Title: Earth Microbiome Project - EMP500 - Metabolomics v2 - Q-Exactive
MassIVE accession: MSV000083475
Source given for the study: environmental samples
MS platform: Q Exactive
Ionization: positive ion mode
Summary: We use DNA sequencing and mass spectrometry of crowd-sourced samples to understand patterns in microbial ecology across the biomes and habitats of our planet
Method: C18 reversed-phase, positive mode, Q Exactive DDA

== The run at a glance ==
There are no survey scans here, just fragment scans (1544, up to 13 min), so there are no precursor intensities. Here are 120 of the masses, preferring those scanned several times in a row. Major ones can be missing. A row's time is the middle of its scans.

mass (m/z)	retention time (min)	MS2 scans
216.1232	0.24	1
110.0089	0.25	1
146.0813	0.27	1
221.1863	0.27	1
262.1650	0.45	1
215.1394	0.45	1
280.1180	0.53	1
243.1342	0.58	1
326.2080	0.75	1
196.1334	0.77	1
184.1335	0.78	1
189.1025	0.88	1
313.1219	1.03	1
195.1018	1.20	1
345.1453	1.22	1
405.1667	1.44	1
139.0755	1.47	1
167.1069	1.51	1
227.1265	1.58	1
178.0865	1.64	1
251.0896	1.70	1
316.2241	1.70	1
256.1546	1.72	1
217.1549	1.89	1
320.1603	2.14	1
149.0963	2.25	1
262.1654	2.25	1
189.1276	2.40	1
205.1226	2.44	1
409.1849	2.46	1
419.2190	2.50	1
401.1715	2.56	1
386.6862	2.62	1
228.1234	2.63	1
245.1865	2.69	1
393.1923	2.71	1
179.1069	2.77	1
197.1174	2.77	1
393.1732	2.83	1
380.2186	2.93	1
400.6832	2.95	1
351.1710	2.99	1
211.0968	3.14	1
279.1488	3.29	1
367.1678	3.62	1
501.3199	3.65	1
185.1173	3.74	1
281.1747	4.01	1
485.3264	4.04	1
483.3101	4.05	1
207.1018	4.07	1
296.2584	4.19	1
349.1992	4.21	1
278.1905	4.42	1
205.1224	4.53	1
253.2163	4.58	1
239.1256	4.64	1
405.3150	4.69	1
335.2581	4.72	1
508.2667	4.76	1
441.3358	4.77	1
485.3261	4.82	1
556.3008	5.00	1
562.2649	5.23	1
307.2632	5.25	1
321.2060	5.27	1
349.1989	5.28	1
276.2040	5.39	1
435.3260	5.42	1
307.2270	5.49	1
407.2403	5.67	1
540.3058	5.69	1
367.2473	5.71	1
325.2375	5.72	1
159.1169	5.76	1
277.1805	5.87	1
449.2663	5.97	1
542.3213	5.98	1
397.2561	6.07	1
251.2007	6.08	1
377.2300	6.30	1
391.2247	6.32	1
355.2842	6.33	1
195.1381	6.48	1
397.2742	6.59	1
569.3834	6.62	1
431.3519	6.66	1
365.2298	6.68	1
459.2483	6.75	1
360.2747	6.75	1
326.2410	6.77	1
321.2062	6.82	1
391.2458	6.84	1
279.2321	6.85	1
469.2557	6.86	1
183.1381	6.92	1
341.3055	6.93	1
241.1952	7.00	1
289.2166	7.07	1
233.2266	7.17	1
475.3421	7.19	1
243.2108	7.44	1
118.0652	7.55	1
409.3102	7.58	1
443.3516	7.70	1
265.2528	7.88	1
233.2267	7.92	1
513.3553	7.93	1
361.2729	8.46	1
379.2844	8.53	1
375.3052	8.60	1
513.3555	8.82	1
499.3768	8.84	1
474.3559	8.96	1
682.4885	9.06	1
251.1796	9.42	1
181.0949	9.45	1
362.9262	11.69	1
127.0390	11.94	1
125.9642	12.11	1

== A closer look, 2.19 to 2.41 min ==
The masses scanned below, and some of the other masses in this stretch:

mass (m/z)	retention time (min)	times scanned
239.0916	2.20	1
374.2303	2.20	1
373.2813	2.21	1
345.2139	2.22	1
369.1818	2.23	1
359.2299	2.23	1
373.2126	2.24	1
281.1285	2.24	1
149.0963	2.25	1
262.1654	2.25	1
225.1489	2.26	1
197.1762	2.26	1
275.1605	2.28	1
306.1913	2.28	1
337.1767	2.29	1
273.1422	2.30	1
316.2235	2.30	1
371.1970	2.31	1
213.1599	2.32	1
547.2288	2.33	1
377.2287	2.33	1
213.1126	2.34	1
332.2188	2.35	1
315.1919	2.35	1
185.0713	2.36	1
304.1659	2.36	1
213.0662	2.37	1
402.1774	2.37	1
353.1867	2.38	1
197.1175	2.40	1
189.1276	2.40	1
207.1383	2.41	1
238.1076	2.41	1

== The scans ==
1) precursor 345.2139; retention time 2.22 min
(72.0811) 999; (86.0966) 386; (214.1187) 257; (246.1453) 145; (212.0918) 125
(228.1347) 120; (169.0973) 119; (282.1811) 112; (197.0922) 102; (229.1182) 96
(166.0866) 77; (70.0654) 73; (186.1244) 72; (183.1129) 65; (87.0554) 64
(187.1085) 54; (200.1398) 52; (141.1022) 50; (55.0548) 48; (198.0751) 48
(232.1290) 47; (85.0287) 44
Ion C15H29N4O5+, likely [M+H]+ of C15H28N4O5; structure open. (p = 0.93).
Assigned peaks:
55.0548 = C4H7+
70.0654 = C4H8N+
72.0811 = C4H10N+
85.0287 = C4H5O2+
86.0966 = C5H12N+
87.0554 = C3H7N2O+
141.1022 = C7H13N2O+
166.0866 = C9H12NO2+
169.0973 = C8H13N2O2+
183.1129 = C9H15N2O2+
186.1244 = C8H16N3O2+
187.1085 = C8H15N2O3+
197.0922 = C9H13N2O3+
200.1398 = C9H18N3O2+
212.0918 = C10H14NO4+
214.1187 = C9H16N3O3+
228.1347 = C10H18N3O3+
229.1182 = C10H17N2O4+
232.1290 = C9H18N3O4+
246.1453 = C10H20N3O4+
282.1811 = C14H24N3O3+
Possible structures for C15H28N4O5 [M+H]+ (probability):
17% Val-Asn-Ile, CCC(C)C(NC(=O)C(CC(N)=O)NC(=O)C(N)C(C)C)C(=O)O
14% Val-Asn-Leu, CC(C)CC(NC(=O)C(CC(N)=O)NC(=O)C(N)C(C)C)C(=O)O
69% not listed

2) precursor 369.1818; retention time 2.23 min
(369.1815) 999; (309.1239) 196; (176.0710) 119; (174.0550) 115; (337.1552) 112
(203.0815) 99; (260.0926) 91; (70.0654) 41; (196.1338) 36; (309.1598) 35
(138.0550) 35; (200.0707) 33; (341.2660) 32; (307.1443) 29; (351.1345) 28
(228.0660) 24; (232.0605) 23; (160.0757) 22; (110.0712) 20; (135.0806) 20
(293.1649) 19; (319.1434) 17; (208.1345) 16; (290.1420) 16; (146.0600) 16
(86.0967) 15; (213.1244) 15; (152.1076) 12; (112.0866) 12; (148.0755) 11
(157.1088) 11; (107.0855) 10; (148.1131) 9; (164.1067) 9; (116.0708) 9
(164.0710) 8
Ion C21H25N2O4+, likely [M+H]+ of C21H24N2O4; structure open. (p = 0.82).
Assigned peaks:
70.0654 = C4H8N+
86.0967 = C5H12N+
107.0855 = C8H11+
116.0708 = C5H10NO2+
135.0806 = C9H11O+
138.0550 = C7H8NO2+
146.0600 = C9H8NO+
148.0755 = C9H10NO+
148.1131 = C10H14N+
152.1076 = C9H14NO+
160.0757 = C10H10NO+
164.0710 = C9H10NO2+
164.1067 = C10H14NO+
174.0550 = C10H8NO2+
176.0710 = C10H10NO2+
196.1338 = C11H18NO2+
200.0707 = C12H10NO2+
203.0815 = C11H11N2O2+
213.1244 = C10H17N2O3+
228.0660 = C13H10NO3+
232.0605 = C12H10NO4+
260.0926 = C14H14NO4+
293.1649 = C19H21N2O+
307.1443 = C19H19N2O2+
309.1239 = C18H17N2O3+
309.1598 = C19H21N2O2+
319.1434 = C20H19N2O2+
337.1552 = C20H21N2O3+
369.1815 = C21H25N2O4+ (precursor)

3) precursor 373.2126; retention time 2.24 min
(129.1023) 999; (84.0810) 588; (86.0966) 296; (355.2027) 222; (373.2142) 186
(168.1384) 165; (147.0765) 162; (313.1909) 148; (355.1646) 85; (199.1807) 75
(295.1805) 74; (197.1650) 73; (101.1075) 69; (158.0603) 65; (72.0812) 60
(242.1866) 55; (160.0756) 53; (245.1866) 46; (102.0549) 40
Best formula C21H28N2O4 as [M+H]+; not identified further.
Assigned peaks:
72.0812 = C4H10N+
84.0810 = C5H10N+
86.0966 = C5H12N+
101.1075 = C5H13N2+
102.0549 = C4H8NO2+
129.1023 = C6H13N2O+
147.0765 = C5H11N2O3+
158.0603 = C10H8NO+
160.0756 = C10H10NO+
168.1384 = C10H18NO+
197.1650 = C11H21N2O+
199.1807 = C11H23N2O+
295.1805 = C19H23N2O+
313.1909 = C19H25N2O2+
355.2027 = C21H27N2O3+
373.2142 = C21H29N2O4+ (precursor)

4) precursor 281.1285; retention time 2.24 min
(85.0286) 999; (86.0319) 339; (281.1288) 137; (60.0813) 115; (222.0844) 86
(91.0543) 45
Tentative composition C17H17N2O2+. (p = 0.60).
Assigned peaks:
60.0813 = C3H10N+
85.0286 = C4H5O2+
91.0543 = C7H7+
281.1288 = C17H17N2O2+ (precursor)

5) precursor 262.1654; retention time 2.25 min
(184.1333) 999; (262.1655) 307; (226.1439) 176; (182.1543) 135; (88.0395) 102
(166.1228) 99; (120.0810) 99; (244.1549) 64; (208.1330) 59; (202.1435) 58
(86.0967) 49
Ion formula C12H24NO5+; adduct and structure open. (p = 1.00).
Assigned peaks:
86.0967 = C5H12N+
88.0395 = C3H6NO2+
120.0810 = C8H10N+
166.1228 = C10H16NO+
182.1543 = C11H20NO+
184.1333 = C10H18NO2+
202.1435 = C10H20NO3+
208.1330 = C12H18NO2+
226.1439 = C12H20NO3+
244.1549 = C12H22NO4+
262.1655 = C12H24NO5+ (precursor)

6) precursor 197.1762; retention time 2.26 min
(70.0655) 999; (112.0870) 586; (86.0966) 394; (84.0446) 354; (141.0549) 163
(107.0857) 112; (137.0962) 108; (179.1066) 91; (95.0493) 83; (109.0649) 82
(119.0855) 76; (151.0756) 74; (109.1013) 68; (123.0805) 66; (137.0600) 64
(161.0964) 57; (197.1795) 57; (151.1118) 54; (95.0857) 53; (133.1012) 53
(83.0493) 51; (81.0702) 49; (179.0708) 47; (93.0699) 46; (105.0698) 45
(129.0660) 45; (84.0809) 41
Ion C10H21N4+, likely [M+H]+ of C10H20N4; structure open. (p = 0.79).
Assigned peaks:
70.0655 = C4H8N+
81.0702 = C6H9+
84.0809 = C5H10N+
86.0966 = C5H12N+
93.0699 = C7H9+
95.0857 = C7H11+
105.0698 = C8H9+
107.0857 = C8H11+
109.1013 = C8H13+
112.0870 = C5H10N3+

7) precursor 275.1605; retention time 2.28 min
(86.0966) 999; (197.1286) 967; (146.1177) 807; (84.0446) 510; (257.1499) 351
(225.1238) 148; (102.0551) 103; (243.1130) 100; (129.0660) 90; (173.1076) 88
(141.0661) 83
Ion C12H23N2O5+, likely [M+H]+ of C12H22N2O5; structure open. (p = 0.99).
Assigned peaks:
84.0446 = C4H6NO+
86.0966 = C5H12N+
102.0551 = C4H8NO2+
129.0660 = C5H9N2O2+
141.0661 = C6H9N2O2+
146.1177 = C7H16NO2+
173.1076 = C11H13N2+
197.1286 = C10H17N2O2+
225.1238 = C11H17N2O3+
257.1499 = C12H21N2O4+
Possible structures for C12H22N2O5 [M+H]+ (probability):
18% COC(=O)C(CC(C)C)NC(=O)C(N)CCC(=O)O (in silico)
82% not listed

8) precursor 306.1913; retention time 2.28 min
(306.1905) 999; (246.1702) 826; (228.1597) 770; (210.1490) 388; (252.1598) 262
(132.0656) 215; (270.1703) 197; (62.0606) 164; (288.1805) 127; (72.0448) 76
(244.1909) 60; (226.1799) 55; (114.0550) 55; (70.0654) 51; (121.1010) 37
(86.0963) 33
Ion C14H28NO6+, likely [M+H]+ of C14H27NO6; structure open. (p = 0.98).
Assigned peaks:
62.0606 = C2H8NO+
70.0654 = C4H8N+
72.0448 = C3H6NO+
86.0963 = C5H12N+
114.0550 = C5H8NO2+
132.0656 = C5H10NO3+
210.1490 = C12H20NO2+
226.1799 = C13H24NO2+
228.1597 = C12H22NO3+
244.1909 = C13H26NO3+
246.1702 = C12H24NO4+
252.1598 = C14H22NO3+
270.1703 = C14H24NO4+
288.1805 = C14H26NO5+
306.1905 = C14H28NO6+ (precursor)

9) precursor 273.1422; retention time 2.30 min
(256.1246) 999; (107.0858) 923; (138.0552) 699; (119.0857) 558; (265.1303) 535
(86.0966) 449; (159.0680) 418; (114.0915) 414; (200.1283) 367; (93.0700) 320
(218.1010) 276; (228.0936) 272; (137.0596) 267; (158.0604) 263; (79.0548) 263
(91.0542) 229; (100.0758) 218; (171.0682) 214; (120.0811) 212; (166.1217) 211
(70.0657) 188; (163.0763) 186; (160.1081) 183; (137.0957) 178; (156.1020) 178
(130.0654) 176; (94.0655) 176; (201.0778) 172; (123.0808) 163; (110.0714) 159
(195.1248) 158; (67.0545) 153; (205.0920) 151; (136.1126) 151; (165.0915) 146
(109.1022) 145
Low-mass fragments fit 137.0957 C9H13O+, 136.1126 C9H14N+, 130.0654 C9H8N+, 120.0811 C8H10N+, 119.0857 C9H11+, 114.0915 C6H12NO+, 110.0714 C5H8N3+, 107.0858 C8H11+, 100.0758 C5H10NO+, 94.0655 C6H8N+, 93.0700 C7H9+, 91.0542 C7H7+, 86.0966 C5H12N+, 79.0548 C6H7+, 70.0657 C4H8N+, 67.0545 C5H7+.

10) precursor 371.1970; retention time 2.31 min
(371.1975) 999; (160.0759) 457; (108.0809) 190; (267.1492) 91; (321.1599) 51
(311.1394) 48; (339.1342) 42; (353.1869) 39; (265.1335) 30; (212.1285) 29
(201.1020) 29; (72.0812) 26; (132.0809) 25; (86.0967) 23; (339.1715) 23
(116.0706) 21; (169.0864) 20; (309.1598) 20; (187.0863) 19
Ion C21H27N2O4+, likely [M+H]+ of C21H26N2O4; structure open. (p = 0.98).
Assigned peaks:
72.0812 = C4H10N+
86.0967 = C5H12N+
108.0809 = C7H10N+
116.0706 = C5H10NO2+
132.0809 = C9H10N+
160.0759 = C10H10NO+
169.0864 = C9H13O3+
187.0863 = C11H11N2O+
201.1020 = C12H13N2O+
212.1285 = C11H18NO3+
265.1335 = C17H17N2O+
267.1492 = C17H19N2O+
309.1598 = C19H21N2O2+
311.1394 = C18H19N2O3+
321.1599 = C20H21N2O2+
339.1715 = C20H23N2O3+
353.1869 = C21H25N2O3+
371.1975 = C21H27N2O4+ (precursor)
Possible structures for C21H26N2O4 [M+H]+ (probability):
46% CC=C1CN2CCC3(C(=O)Nc4ccccc43)C2CC1C(CO)C(=O)OC
8% CCC1CN2CCC3(C(=O)Nc4ccccc43)C2CC1C(=COC)C(=O)O
46% not listed

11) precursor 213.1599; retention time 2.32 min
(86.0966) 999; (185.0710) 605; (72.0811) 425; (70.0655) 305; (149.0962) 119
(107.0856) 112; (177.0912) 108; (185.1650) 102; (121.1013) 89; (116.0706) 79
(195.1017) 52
Ion formula C11H21N2O2+; adduct and structure open. (p = 1.00).
Assigned peaks:
70.0655 = C4H8N+
72.0811 = C4H10N+
86.0966 = C5H12N+
107.0856 = C8H11+
116.0706 = C5H10NO2+
149.0962 = C10H13O+
185.1650 = C10H21N2O+

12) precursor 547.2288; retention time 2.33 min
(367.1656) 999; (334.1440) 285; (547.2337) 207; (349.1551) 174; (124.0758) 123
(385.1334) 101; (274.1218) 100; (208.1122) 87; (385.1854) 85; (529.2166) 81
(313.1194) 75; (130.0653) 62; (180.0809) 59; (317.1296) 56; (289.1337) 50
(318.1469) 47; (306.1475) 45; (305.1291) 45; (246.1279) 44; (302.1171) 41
Ion C27H35N2O10+, likely [M+H]+ of C27H34N2O10; structure open. (p = 0.98).
Assigned peaks:
124.0758 = C7H10NO+
130.0653 = C9H8N+
180.0809 = C13H10N+
208.1122 = C15H14N+
246.1279 = C18H16N+
289.1337 = C19H17N2O+
305.1291 = C19H17N2O2+
313.1194 = C17H17N2O4+
334.1440 = C21H20NO3+
349.1551 = C21H21N2O3+
367.1656 = C21H23N2O4+
385.1854 = C19H29O8+
547.2337 = C27H35N2O10+ (precursor)

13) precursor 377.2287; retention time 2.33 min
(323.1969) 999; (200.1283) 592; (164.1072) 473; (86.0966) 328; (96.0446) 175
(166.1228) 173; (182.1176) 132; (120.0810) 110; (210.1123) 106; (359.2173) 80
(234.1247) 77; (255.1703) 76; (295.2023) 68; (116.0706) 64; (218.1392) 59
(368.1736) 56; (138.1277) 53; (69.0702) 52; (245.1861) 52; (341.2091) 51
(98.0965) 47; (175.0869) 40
Ion C17H33N2O7+, likely [M+H]+ of C17H32N2O7; structure open. (p = 0.88).
Assigned peaks:
69.0702 = C5H9+
86.0966 = C5H12N+
96.0446 = C5H6NO+
98.0965 = C6H12N+
116.0706 = C5H10NO2+
120.0810 = C8H10N+
138.1277 = C9H16N+
164.1072 = C10H14NO+
166.1228 = C10H16NO+
175.0869 = C10H11N2O+
182.1176 = C10H16NO2+
200.1283 = C10H18NO3+
218.1392 = C10H20NO4+
245.1861 = C12H25N2O3+
255.1703 = C13H23N2O3+
295.2023 = C16H27N2O3+
323.1969 = C17H27N2O4+
359.2173 = C17H31N2O6+

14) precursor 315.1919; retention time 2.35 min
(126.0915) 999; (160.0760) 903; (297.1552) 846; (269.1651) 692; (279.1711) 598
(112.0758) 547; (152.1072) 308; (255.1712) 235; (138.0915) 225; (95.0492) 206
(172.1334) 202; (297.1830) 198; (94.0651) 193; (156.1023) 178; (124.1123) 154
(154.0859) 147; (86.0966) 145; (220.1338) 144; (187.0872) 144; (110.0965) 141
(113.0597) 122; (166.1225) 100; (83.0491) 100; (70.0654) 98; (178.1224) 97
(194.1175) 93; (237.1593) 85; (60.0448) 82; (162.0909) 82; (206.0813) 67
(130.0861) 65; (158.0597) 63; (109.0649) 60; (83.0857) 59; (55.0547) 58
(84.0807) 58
Tentative composition C15H27N2O5+. (p = 0.57).
Assigned peaks:
55.0547 = C4H7+
60.0448 = C2H6NO+
70.0654 = C4H8N+
83.0491 = C5H7O+
83.0857 = C6H11+
84.0807 = C5H10N+
86.0966 = C5H12N+
94.0651 = C6H8N+
95.0492 = C6H7O+
109.0649 = C7H9O+
110.0965 = C7H12N+
112.0758 = C6H10NO+
113.0597 = C6H9O2+
124.1123 = C8H14N+
126.0915 = C7H12NO+
130.0861 = C6H12NO2+
138.0915 = C8H12NO+
152.1072 = C9H14NO+
154.0859 = C8H12NO2+
156.1023 = C8H14NO2+
158.0597 = C10H8NO+
160.0760 = C10H10NO+
162.0909 = C10H12NO+
166.1225 = C10H16NO+
172.1334 = C9H18NO2+
178.1224 = C11H16NO+
194.1175 = C11H16NO2+
220.1338 = C13H18NO2+
237.1593 = C13H21N2O2+
255.1712 = C13H23N2O3+
279.1711 = C15H23N2O3+

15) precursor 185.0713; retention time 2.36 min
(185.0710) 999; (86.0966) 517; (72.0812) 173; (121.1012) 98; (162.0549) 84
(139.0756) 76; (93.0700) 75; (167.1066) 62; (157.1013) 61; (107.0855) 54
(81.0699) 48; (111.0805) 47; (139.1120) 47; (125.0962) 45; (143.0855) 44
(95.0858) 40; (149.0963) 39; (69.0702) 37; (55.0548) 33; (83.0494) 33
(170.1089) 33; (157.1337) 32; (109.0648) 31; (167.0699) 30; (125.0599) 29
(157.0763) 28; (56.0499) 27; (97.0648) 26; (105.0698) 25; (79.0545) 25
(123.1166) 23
Ion formula C11H9N2O+; adduct and structure open. May be an in-source fragment.

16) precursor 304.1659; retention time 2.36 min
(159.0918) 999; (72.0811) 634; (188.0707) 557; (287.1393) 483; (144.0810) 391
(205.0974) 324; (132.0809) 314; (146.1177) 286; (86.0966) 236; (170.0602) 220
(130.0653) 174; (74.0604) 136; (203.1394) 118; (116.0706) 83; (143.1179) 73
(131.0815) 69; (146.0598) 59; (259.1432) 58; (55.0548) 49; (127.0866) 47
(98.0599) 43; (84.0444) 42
Likely Val-trp, CC(C)C(N)C(=O)NC(Cc1c[nH]c2ccccc12)C(=O)O or a close isomer (C16H21N3O3, [M+H]+). (p = 0.73).
Assigned peaks:
55.0548 = C4H7+
72.0811 = C4H10N+
74.0604 = C3H8NO+
84.0444 = C4H6NO+
86.0966 = C5H12N+
98.0599 = C5H8NO+
116.0706 = C5H10NO2+
127.0866 = C6H11N2O+
130.0653 = C9H8N+
131.0815 = C5H11N2O2+
132.0809 = C9H10N+
143.1179 = C7H15N2O+
144.0810 = C10H10N+
146.0598 = C9H8NO+
146.1177 = C7H16NO2+
159.0918 = C10H11N2+
170.0602 = C11H8NO+
188.0707 = C11H10NO2+
205.0974 = C11H13N2O2+
287.1393 = C16H19N2O3+

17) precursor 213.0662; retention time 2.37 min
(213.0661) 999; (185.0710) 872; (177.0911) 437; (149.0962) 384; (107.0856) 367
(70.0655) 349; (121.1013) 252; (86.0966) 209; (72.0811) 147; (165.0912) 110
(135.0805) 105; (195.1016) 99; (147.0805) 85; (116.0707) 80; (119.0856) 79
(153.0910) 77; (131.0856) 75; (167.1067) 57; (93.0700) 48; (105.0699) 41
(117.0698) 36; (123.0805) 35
Ion formula C12H9N2O2+; adduct and structure open. This scan alone may not settle the call.

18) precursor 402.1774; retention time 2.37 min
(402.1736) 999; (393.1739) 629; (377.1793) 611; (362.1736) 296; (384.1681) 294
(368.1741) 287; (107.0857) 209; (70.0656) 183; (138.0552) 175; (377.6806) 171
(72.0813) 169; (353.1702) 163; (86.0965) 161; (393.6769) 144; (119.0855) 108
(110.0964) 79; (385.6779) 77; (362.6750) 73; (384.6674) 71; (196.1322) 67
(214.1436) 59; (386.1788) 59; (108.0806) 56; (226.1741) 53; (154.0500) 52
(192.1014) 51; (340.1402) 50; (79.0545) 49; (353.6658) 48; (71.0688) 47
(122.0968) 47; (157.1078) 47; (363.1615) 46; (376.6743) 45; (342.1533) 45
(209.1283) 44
Low-mass fragments fit 154.0500 C7H8NO3+, 138.0552 C7H8NO2+, 122.0968 C8H12N+, 119.0855 C9H11+, 110.0964 C7H12N+, 108.0806 C7H10N+, 107.0857 C8H11+, 86.0965 C5H12N+, 79.0545 C6H7+, 72.0813 C4H10N+, 70.0656 C4H8N+.

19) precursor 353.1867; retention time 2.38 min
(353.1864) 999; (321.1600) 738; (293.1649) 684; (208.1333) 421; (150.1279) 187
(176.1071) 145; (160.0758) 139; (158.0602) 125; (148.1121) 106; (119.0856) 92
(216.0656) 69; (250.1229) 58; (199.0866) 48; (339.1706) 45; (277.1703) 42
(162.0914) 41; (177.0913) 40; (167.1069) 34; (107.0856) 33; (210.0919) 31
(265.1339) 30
Comes out with scan 10, and the two masses fit one molecule, C21H26N2O4, as [M+H]+ there and [M+H-H2O]+ here. The ion is then C21H25N2O3+.
Assigned peaks:
107.0856 = C8H11+
119.0856 = C9H11+
148.1121 = C10H14N+
150.1279 = C10H16N+
158.0602 = C10H8NO+
160.0758 = C10H10NO+
162.0914 = C10H12NO+
167.1069 = C10H15O2+
176.1071 = C11H14NO+
177.0913 = C11H13O2+
199.0866 = C12H11N2O+
208.1333 = C12H18NO2+
210.0919 = C14H12NO+
216.0656 = C12H10NO3+
250.1229 = C17H16NO+
265.1339 = C17H17N2O+
277.1703 = C19H21N2+
293.1649 = C19H21N2O+
321.1600 = C20H21N2O2+
339.1706 = C20H23N2O3+
353.1864 = C21H25N2O3+ (precursor)
Possible structures for C21H24N2O3 [M+H]+ (probability):
7% CCC1=CC2CN3CCC4(O)C(=Nc5ccccc54)C(C(=O)OC)(C2)C13
3% CC=C1CC2CN3CCC4(Nc5ccccc5C4=O)C(C(=O)OC)(C2)C13 (in silico)
3% CCC1=CC2CN3CCC4(C(=O)Nc5ccccc54)C(C(=O)OC)(C2)C13 (in silico)
87% not listed

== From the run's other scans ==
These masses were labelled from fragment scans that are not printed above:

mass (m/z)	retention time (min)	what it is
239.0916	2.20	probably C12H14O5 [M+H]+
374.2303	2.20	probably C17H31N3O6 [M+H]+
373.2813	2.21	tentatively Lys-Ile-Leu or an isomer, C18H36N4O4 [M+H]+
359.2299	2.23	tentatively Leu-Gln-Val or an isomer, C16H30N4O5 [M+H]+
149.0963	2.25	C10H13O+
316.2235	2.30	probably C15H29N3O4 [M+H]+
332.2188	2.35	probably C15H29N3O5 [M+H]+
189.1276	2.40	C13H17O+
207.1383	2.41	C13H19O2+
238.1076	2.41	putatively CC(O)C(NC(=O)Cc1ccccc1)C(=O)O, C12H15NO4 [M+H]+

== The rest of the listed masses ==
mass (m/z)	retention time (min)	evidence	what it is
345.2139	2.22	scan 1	probably C15H28N4O5 [M+H]+
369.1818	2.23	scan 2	probably C21H24N2O4 [M+H]+
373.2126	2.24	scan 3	probably C21H28N2O4 [M+H]+
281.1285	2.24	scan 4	tentatively C17H17N2O2+
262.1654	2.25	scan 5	C12H24NO5+
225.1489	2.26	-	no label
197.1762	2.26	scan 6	probably C10H20N4 [M+H]+
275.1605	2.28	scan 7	probably C12H22N2O5 [M+H]+
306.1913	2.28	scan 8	probably C14H27NO6 [M+H]+
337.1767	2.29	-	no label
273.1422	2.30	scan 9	no label
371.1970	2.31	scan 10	probably C21H26N2O4 [M+H]+
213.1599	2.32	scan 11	C11H21N2O2+
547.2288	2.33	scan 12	probably C27H34N2O10 [M+H]+
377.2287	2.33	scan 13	probably C17H32N2O7 [M+H]+
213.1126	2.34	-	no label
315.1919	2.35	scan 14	tentatively C15H27N2O5+
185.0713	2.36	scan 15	probably C11H9N2O+
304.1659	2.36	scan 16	likely Val-trp or an isomer, C16H21N3O3 [M+H]+
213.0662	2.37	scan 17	probably C12H9N2O2+
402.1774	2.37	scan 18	no label
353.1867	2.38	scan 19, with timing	probably [M+H-H2O]+ of the molecule that gives 371.1970 (C21H26N2O4)
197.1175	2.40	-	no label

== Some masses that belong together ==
- At 2.31 min, 2 masses probably come from one molecule, C21H26N2O4: 371.1970 [M+H]+ and 353.1867 [M+H-H2O]+.